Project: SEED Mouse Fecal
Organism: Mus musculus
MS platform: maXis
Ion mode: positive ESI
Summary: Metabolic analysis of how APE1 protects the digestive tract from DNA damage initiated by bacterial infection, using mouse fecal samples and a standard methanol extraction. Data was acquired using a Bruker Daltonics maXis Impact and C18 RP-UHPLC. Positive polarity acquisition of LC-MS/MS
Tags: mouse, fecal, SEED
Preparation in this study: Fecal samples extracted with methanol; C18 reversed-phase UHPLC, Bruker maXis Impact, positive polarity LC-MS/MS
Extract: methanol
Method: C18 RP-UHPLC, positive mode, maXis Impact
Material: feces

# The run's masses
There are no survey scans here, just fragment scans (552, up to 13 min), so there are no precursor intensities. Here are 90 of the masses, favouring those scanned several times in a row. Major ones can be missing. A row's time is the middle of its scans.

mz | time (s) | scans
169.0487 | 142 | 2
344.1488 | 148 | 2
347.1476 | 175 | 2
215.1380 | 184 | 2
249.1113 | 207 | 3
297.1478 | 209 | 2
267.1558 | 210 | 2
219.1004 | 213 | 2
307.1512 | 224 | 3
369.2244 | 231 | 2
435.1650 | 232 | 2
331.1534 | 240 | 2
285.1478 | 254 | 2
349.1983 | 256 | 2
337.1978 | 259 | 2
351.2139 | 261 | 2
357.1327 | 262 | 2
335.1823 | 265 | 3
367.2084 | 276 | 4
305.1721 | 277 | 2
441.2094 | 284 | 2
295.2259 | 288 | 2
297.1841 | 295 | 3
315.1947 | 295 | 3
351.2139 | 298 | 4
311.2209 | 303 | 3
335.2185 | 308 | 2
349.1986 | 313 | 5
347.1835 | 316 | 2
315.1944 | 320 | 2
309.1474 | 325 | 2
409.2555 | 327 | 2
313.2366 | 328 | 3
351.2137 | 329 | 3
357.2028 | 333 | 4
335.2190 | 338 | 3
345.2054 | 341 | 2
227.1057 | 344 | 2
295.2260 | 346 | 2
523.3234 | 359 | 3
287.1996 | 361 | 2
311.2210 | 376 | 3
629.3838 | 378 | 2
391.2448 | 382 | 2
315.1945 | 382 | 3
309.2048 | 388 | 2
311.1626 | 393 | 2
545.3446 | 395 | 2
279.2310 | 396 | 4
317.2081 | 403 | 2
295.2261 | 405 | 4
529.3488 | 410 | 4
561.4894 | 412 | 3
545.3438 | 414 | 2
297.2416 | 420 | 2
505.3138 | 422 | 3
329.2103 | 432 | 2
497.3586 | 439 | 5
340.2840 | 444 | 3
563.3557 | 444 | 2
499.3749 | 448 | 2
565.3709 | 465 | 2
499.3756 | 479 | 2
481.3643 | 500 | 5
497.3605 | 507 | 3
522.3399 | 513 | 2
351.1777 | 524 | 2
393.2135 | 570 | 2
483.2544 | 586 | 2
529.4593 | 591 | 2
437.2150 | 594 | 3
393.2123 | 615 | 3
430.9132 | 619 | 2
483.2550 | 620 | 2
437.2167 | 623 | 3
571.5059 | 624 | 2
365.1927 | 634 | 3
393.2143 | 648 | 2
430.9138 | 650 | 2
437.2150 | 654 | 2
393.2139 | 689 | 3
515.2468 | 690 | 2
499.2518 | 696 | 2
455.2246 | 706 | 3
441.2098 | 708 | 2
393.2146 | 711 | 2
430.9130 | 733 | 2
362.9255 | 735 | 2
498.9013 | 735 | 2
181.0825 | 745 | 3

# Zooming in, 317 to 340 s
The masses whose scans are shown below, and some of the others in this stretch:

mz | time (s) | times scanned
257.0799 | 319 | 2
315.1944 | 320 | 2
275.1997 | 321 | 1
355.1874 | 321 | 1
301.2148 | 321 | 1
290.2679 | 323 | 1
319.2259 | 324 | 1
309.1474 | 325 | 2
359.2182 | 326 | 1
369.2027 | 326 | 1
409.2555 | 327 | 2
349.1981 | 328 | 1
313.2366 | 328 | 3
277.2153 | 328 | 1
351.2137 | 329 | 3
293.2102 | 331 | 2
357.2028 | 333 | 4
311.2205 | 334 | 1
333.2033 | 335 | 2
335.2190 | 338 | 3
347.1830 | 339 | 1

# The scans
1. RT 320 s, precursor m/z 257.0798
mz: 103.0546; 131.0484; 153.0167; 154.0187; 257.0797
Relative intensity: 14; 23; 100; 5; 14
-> Level 2: Pinocembrin | C15H12O4 | [M+H]+ | c1ccc(C2CC(=O)c3c(O)cc(O)cc3O2)cc1. Class: Phenylpropanoids and polyketides > Flavonoids.
Fragment ions: 103.0546: C8H7+ loss of C7H6O4; 131.0484: C9H7O+ loss of C6H6O3; 153.0167: C7H5O4+ loss of C8H8; 257.0797: C15H13O4+ (precursor)

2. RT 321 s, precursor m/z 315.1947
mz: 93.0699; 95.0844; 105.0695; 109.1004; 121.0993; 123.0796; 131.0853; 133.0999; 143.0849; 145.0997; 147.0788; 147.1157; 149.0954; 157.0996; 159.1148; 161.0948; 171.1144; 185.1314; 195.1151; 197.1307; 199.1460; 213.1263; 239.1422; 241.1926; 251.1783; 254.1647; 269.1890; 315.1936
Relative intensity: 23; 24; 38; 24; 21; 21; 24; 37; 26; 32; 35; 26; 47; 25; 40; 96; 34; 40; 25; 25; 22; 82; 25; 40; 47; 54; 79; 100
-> The ion is C20H27O3+. Confidence 1.00. Likely class: Prenol lipids.
Fragment ions: 93.0699: C7H9+; 95.0844: C7H11+; 105.0695: C8H9+; 109.1004: C8H13+; 123.0796: C8H11O+ loss of C12H16O2; 131.0853: C10H11+ loss of C10H16O3; 143.0849: C11H11+ loss of C9H16O3; 147.0788: C10H11O+ loss of C10H16O2; 147.1157: C11H15+ loss of C9H12O3; 149.0954: C10H13O+ loss of C10H14O2; 157.0996: C12H13+ loss of C8H14O3; 161.0948: C11H13O+ loss of C9H14O2; 185.1314: C14H17+ loss of C6H10O3; 195.1151: C15H15+ loss of C5H12O3; 197.1307: C15H17+ loss of C5H10O3; 213.1263: C15H17O+ loss of C5H10O2; 239.1422: C17H19O+ loss of C3H8O2; 251.1783: C19H23+ loss of CH2O2 + H2O; 254.1647: C18H22O+•; 269.1890: C19H25O+ loss of CH2O2; 315.1936: C20H27O3+ (precursor)

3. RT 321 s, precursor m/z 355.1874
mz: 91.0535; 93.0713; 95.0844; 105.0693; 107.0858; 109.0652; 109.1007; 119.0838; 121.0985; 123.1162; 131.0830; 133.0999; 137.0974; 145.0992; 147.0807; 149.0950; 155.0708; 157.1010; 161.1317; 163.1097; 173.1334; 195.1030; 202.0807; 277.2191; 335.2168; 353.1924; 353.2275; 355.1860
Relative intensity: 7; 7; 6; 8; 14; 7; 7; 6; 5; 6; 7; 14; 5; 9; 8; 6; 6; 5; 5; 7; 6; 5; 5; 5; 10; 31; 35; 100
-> Best ion formula, uncertain: C20H28NaO4+. This scan alone may not settle the call.

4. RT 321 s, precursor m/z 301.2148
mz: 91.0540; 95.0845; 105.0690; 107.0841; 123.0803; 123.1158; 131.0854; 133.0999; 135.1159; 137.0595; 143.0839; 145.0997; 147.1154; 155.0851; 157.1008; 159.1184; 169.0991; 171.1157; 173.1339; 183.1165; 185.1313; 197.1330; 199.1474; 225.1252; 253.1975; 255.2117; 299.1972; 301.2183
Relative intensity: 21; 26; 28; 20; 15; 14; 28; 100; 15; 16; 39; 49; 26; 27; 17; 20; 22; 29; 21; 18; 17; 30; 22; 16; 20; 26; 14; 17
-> The ion is C20H29O2+. Confidence 1.00.
Fragment ions: 91.0540: C7H7+; 95.0845: C7H11+; 105.0690: C8H9+ loss of C12H20O2; 107.0841: C8H11+ loss of C12H18O2; 123.0803: C8H11O+ loss of C12H18O; 123.1158: C9H15+ loss of C11H14O2; 131.0854: C10H11+ loss of C10H18O2; 135.1159: C10H15+ loss of C10H14O2; 137.0595: C8H9O2+ loss of C12H20; 143.0839: C11H11+ loss of C9H18O2; 147.1154: C11H15+ loss of C9H14O2; 155.0851: C12H11+ loss of C8H18O2; 157.1008: C12H13+ loss of C8H16O2; 171.1157: C13H15+ loss of C7H14O2; 183.1165: C14H15+ loss of C6H14O2; 185.1313: C14H17+ loss of C6H12O2; 199.1474: C15H19+ loss of C5H10O2

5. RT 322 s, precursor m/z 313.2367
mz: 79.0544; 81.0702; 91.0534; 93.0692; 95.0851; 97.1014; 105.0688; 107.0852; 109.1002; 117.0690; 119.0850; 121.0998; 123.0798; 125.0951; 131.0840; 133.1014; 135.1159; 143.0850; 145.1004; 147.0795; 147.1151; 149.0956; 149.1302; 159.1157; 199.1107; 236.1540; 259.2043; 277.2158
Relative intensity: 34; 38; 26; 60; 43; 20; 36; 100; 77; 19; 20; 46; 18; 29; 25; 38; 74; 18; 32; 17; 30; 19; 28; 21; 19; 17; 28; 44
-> The ion is C18H33O4+. Confidence 1.00.
Fragment ions: 79.0544: C6H7+; 81.0702: C6H9+; 91.0534: C7H7+; 93.0692: C7H9+; 95.0851: C7H11+; 97.1014: C7H13+; 105.0688: C8H9+; 107.0852: C8H11+; 109.1002: C8H13+; 117.0690: C9H9+; 119.0850: C9H11+; 123.0798: C8H11O+ loss of C10H22O3; 125.0951: C8H13O+ loss of C10H20O3; 131.0840: C10H11+; 135.1159: C10H15+ loss of C8H18O4; 143.0850: C11H11+; 147.0795: C10H11O+; 147.1151: C11H15+; 149.0956: C10H13O+; 159.1157: C12H15+; 259.2043: C18H27O+ loss of 3 H2O

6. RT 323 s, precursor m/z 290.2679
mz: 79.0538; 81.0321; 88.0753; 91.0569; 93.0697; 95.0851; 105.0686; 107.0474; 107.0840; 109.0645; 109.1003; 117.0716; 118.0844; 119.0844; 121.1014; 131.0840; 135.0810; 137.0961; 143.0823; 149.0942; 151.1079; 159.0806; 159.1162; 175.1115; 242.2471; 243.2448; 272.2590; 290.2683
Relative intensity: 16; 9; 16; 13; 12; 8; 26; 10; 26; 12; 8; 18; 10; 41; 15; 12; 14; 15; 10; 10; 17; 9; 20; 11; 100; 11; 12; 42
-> Best ion formula, uncertain: C16H36NO3+. Confidence 0.61.
Fragment ions: 79.0538: C6H7+; 81.0321: C5H5O+; 88.0753: C4H10NO+; 93.0697: C7H9+; 95.0851: C7H11+; 105.0686: C8H9+; 107.0840: C8H11+; 109.0645: C7H9O+; 109.1003: C8H13+; 119.0844: C9H11+; 137.0961: C9H13O+; 242.2471: C15H32NO+ loss of CH4O2; 290.2683: C16H36NO3+ (precursor)

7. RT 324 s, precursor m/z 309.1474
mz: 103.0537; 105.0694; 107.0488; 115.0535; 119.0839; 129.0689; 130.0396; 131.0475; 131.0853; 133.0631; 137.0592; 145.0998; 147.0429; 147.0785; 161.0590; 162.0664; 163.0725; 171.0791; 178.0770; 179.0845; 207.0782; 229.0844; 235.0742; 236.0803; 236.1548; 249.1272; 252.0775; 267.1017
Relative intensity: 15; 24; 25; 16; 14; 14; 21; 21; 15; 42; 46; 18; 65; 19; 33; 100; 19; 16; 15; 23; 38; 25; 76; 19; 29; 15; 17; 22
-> Best ion formula, uncertain: C20H21O3+. Confidence 0.81.
Fragment ions: 103.0537: C8H7+; 105.0694: C8H9+; 107.0488: C7H7O+; 115.0535: C9H7+ loss of C11H14O3; 119.0839: C9H11+ loss of C11H10O3; 129.0689: C10H9+ loss of C10H12O3; 130.0396: C9H6O+•; 131.0475: C9H7O+ loss of C11H14O2; 131.0853: C10H11+ loss of C10H10O3; 133.0631: C9H9O+ loss of C11H12O2; 137.0592: C8H9O2+ loss of C12H12O; 147.0429: C9H7O2+ loss of C11H14O; 161.0590: C10H9O2+ loss of C10H12O; 162.0664: C10H10O2+•; 171.0791: C12H11O+ loss of C8H10O2; 178.0770: C14H10+•; 179.0845: C14H11+ loss of C6H10O3; 229.0844: C14H13O3+ loss of C6H8; 235.0742: C16H11O2+ loss of C4H10O; 236.1548: C18H20+•; 252.0775: C16H12O3+•

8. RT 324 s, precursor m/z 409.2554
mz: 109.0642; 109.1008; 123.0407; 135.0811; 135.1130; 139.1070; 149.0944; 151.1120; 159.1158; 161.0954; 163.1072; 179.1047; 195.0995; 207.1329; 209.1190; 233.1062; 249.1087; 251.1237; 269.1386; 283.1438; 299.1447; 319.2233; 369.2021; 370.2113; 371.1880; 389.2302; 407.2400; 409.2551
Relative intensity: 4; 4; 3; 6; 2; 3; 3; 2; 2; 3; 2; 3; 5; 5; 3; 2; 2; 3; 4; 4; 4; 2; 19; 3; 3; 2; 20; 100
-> Low-mass fragments fit 163.1072 C6H15N2O3+, 159.1158 C12H15+, 109.1008 C8H13+, 109.0642 C7H9O+. Formula: undetermined. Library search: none.

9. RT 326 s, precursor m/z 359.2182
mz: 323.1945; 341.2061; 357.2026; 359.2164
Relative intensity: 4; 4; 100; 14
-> Likely formula C20H32O4 ([M+Na]+, ion C20H32NaO4+).

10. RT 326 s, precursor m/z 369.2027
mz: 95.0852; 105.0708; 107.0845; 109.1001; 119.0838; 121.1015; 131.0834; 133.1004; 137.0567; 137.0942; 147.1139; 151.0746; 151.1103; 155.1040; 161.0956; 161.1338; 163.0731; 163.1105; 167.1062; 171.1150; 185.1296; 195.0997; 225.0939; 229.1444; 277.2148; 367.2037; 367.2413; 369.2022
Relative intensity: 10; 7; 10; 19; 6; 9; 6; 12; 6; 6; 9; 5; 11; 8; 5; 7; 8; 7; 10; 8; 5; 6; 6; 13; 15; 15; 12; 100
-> Best ion formula, uncertain: C21H30NaO4+. Confidence 0.56.
Fragment ions: 95.0852: C7H11+; 107.0845: C8H11+; 109.1001: C8H13+; 137.0567: C6H10NaO2+; 151.0746: C9H11O2+; 151.1103: C10H15O+; 155.1040: C7H16NaO2+; 161.0956: C11H13O+; 163.1105: C11H15O+; 167.1062: C10H15O2+; 171.1150: C13H15+ loss of C8H15NaO4; 195.0997: C11H15O3+ loss of C10H15NaO; 277.2148: C18H29O2+ loss of C3HNaO2; 369.2022: C21H30NaO4+ (precursor)

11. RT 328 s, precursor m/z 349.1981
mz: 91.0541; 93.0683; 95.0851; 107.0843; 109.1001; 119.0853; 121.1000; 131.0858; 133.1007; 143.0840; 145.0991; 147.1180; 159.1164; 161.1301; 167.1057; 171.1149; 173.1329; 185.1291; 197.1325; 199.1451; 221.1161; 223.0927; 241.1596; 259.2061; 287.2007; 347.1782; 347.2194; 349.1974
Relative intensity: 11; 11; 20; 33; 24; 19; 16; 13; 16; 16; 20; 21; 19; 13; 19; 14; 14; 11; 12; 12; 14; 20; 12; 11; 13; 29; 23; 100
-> Low-mass fragments fit 167.1057 C10H15O2+, 159.1164 C12H15+, 119.0853 C9H11+, 109.1001 C8H13+, 95.0851 C7H11+, 91.0541 C7H7+. Formula: undetermined. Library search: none.

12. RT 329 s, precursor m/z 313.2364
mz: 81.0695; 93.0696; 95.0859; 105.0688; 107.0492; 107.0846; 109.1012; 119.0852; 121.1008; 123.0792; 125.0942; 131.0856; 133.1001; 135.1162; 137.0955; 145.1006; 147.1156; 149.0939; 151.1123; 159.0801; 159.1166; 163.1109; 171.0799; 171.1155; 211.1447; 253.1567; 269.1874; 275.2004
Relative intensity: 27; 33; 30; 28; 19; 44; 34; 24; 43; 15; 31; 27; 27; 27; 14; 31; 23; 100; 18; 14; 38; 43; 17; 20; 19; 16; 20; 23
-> The ion is C18H33O4+. Confidence 0.97.
Fragment ions: 81.0695: C6H9+; 93.0696: C7H9+; 95.0859: C7H11+; 105.0688: C8H9+; 107.0492: C7H7O+; 107.0846: C8H11+; 109.1012: C8H13+; 119.0852: C9H11+; 123.0792: C8H11O+ loss of C10H22O3; 131.0856: C10H11+; 135.1162: C10H15+ loss of C8H18O4; 137.0955: C9H13O+ loss of C9H20O3; 147.1156: C11H15+; 159.0801: C11H11O+; 159.1166: C12H15+; 163.1109: C11H15O+; 171.1155: C13H15+

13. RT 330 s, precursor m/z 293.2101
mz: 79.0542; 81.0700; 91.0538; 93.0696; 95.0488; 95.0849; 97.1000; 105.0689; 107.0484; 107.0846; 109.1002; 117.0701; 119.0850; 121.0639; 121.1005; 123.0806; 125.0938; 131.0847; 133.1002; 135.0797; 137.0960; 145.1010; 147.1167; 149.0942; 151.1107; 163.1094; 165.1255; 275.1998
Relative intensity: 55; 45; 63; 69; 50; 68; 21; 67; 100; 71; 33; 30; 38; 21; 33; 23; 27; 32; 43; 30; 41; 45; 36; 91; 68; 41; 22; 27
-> Likely formula C18H28O3 ([M+H]+, ion C18H29O3+). Confidence 0.74.
Fragment ions: 79.0542: C6H7+; 81.0700: C6H9+; 91.0538: C7H7+; 93.0696: C7H9+; 95.0488: C6H7O+ loss of C12H22O2; 95.0849: C7H11+ loss of C11H18O3; 97.1000: C7H13+ loss of C11H16O3; 105.0689: C8H9+ loss of C10H20O3; 107.0484: C7H7O+ loss of C11H22O2; 107.0846: C8H11+ loss of C10H18O3; 109.1002: C8H13+ loss of C10H16O3; 117.0701: C9H9+ loss of C9H20O3; 119.0850: C9H11+ loss of C9H18O3; 121.0639: C8H9O+ loss of C10H20O2; 123.0806: C8H11O+ loss of C10H18O2; 131.0847: C10H11+ loss of C8H18O3; 135.0797: C9H11O+ loss of C9H18O2; 137.0960: C9H13O+ loss of C9H16O2; 147.1167: C11H15+ loss of C7H14O3; 151.1107: C10H15O+ loss of C8H14O2; 165.1255: C11H17O+ loss of C7H12O2; 275.1998: C18H27O2+ loss of H2O

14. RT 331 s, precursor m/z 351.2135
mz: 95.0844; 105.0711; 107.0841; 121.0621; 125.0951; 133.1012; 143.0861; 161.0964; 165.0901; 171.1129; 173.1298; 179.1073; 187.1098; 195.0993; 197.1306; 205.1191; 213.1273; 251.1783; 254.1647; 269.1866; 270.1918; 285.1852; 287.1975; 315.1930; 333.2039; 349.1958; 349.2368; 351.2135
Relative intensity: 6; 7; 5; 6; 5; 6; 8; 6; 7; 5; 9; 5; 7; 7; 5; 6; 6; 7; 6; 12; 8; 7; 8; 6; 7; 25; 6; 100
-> Best ion formula, uncertain: C18H32NaO5+. This ion alone may not settle the call.

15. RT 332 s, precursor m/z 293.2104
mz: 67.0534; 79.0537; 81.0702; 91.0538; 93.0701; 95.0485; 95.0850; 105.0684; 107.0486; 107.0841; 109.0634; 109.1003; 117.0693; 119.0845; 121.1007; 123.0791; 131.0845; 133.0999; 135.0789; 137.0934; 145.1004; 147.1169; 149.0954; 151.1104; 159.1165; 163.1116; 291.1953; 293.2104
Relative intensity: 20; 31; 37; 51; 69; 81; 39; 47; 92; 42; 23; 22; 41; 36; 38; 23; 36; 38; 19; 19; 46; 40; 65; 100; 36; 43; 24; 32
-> The ion is C18H29O3+. Confidence 1.00.
Fragment ions: 67.0534: C5H7+; 79.0537: C6H7+; 81.0702: C6H9+; 91.0538: C7H7+; 93.0701: C7H9+; 95.0485: C6H7O+ loss of C12H22O2; 95.0850: C7H11+ loss of C11H18O3; 105.0684: C8H9+ loss of C10H20O3; 107.0486: C7H7O+ loss of C11H22O2; 107.0841: C8H11+ loss of C10H18O3; 109.0634: C7H9O+ loss of C11H20O2; 109.1003: C8H13+ loss of C10H16O3; 117.0693: C9H9+ loss of C9H20O3; 119.0845: C9H11+ loss of C9H18O3; 123.0791: C8H11O+ loss of C10H18O2; 131.0845: C10H11+ loss of C8H18O3; 135.0789: C9H11O+ loss of C9H18O2; 147.1169: C11H15+ loss of C7H14O3; 149.0954: C10H13O+ loss of C8H16O2; 151.1104: C10H15O+ loss of C8H14O2; 159.1165: C12H15+ loss of C6H14O3; 163.1116: C11H15O+ loss of C7H14O2; 293.2104: C18H29O3+ (precursor)

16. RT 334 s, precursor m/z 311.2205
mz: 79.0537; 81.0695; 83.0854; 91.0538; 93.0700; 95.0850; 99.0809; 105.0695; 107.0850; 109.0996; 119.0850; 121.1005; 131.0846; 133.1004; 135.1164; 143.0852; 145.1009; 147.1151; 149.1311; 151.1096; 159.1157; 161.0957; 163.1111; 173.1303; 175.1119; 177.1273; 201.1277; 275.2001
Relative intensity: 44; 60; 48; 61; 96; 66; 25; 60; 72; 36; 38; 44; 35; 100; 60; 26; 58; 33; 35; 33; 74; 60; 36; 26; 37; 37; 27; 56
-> Likely formula C18H30O4 ([M+H]+, ion C18H31O4+). Confidence 0.71.
Fragment ions: 79.0537: C6H7+; 81.0695: C6H9+; 83.0854: C6H11+; 91.0538: C7H7+; 93.0700: C7H9+; 95.0850: C7H11+; 105.0695: C8H9+; 107.0850: C8H11+; 109.0996: C8H13+; 119.0850: C9H11+ loss of C9H20O4; 131.0846: C10H11+; 135.1164: C10H15+ loss of C8H16O4; 143.0852: C11H11+; 147.1151: C11H15+ loss of C7H16O4; 149.1311: C11H17+ loss of C7H14O4; 159.1157: C12H15+; 161.0957: C11H13O+; 163.1111: C11H15O+ loss of C7H16O3; 177.1273: C12H17O+ loss of C6H14O3

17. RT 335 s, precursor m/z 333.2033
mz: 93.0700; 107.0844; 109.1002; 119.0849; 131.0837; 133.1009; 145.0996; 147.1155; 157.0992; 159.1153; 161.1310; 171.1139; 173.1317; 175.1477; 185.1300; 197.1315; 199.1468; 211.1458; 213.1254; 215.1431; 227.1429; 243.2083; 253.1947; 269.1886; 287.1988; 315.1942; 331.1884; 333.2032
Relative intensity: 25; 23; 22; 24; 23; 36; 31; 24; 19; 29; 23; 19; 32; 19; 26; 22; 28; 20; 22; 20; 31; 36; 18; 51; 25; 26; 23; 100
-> Likely formula C18H30O4 ([M+Na]+, ion C18H30NaO4+). This scan alone may not settle the call. Confidence 0.83.
Fragment ions: 93.0700: C7H9+; 107.0844: C8H11+; 109.1002: C8H13+; 119.0849: C9H11+; 147.1155: C11H15+ loss of C7H15NaO4; 159.1153: C12H15+; 161.1310: C12H17+ loss of C6H13NaO4; 173.1317: C13H17+; 175.1477: C13H19+ loss of C5H11NaO4; 197.1315: C15H17+; 199.1468: C15H19+; 213.1254: C15H17O+; 333.2032: C18H30NaO4+ (precursor)

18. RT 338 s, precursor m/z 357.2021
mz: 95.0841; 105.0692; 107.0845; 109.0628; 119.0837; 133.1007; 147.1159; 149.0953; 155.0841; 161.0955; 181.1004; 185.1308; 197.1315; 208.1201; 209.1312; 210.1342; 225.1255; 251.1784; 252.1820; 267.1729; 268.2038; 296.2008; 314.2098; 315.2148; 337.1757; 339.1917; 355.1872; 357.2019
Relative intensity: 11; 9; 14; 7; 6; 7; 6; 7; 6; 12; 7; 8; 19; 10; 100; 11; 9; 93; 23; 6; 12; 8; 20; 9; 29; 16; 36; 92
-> Best ion formula, uncertain: C20H30NaO4+. This scan alone may not settle the call.

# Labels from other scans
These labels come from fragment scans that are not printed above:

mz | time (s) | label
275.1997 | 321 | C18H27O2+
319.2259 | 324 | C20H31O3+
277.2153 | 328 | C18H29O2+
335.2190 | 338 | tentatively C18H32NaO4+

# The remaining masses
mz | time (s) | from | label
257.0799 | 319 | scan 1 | putatively Pinocembrin, C15H12O4 [M+H]+
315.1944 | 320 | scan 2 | C20H27O3+
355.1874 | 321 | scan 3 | tentatively C20H28NaO4+
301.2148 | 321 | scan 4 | C20H29O2+
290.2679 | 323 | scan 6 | tentatively C16H36NO3+
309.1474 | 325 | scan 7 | tentatively C20H21O3+
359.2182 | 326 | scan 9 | probably C20H32O4 [M+Na]+
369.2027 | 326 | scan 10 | tentatively C21H30NaO4+
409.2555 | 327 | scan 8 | no label
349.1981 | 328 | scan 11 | no label
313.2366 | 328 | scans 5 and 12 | C18H33O4+
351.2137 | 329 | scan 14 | tentatively C18H32NaO5+
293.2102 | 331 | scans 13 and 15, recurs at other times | probably C18H28O3 [M+H]+ (perhaps background, or a peak's tail)
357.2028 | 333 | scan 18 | tentatively C20H30NaO4+
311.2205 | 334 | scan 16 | probably C18H30O4 [M+H]+
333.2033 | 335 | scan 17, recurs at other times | probably C18H30O4 [M+Na]+ (perhaps background, or a peak's tail)
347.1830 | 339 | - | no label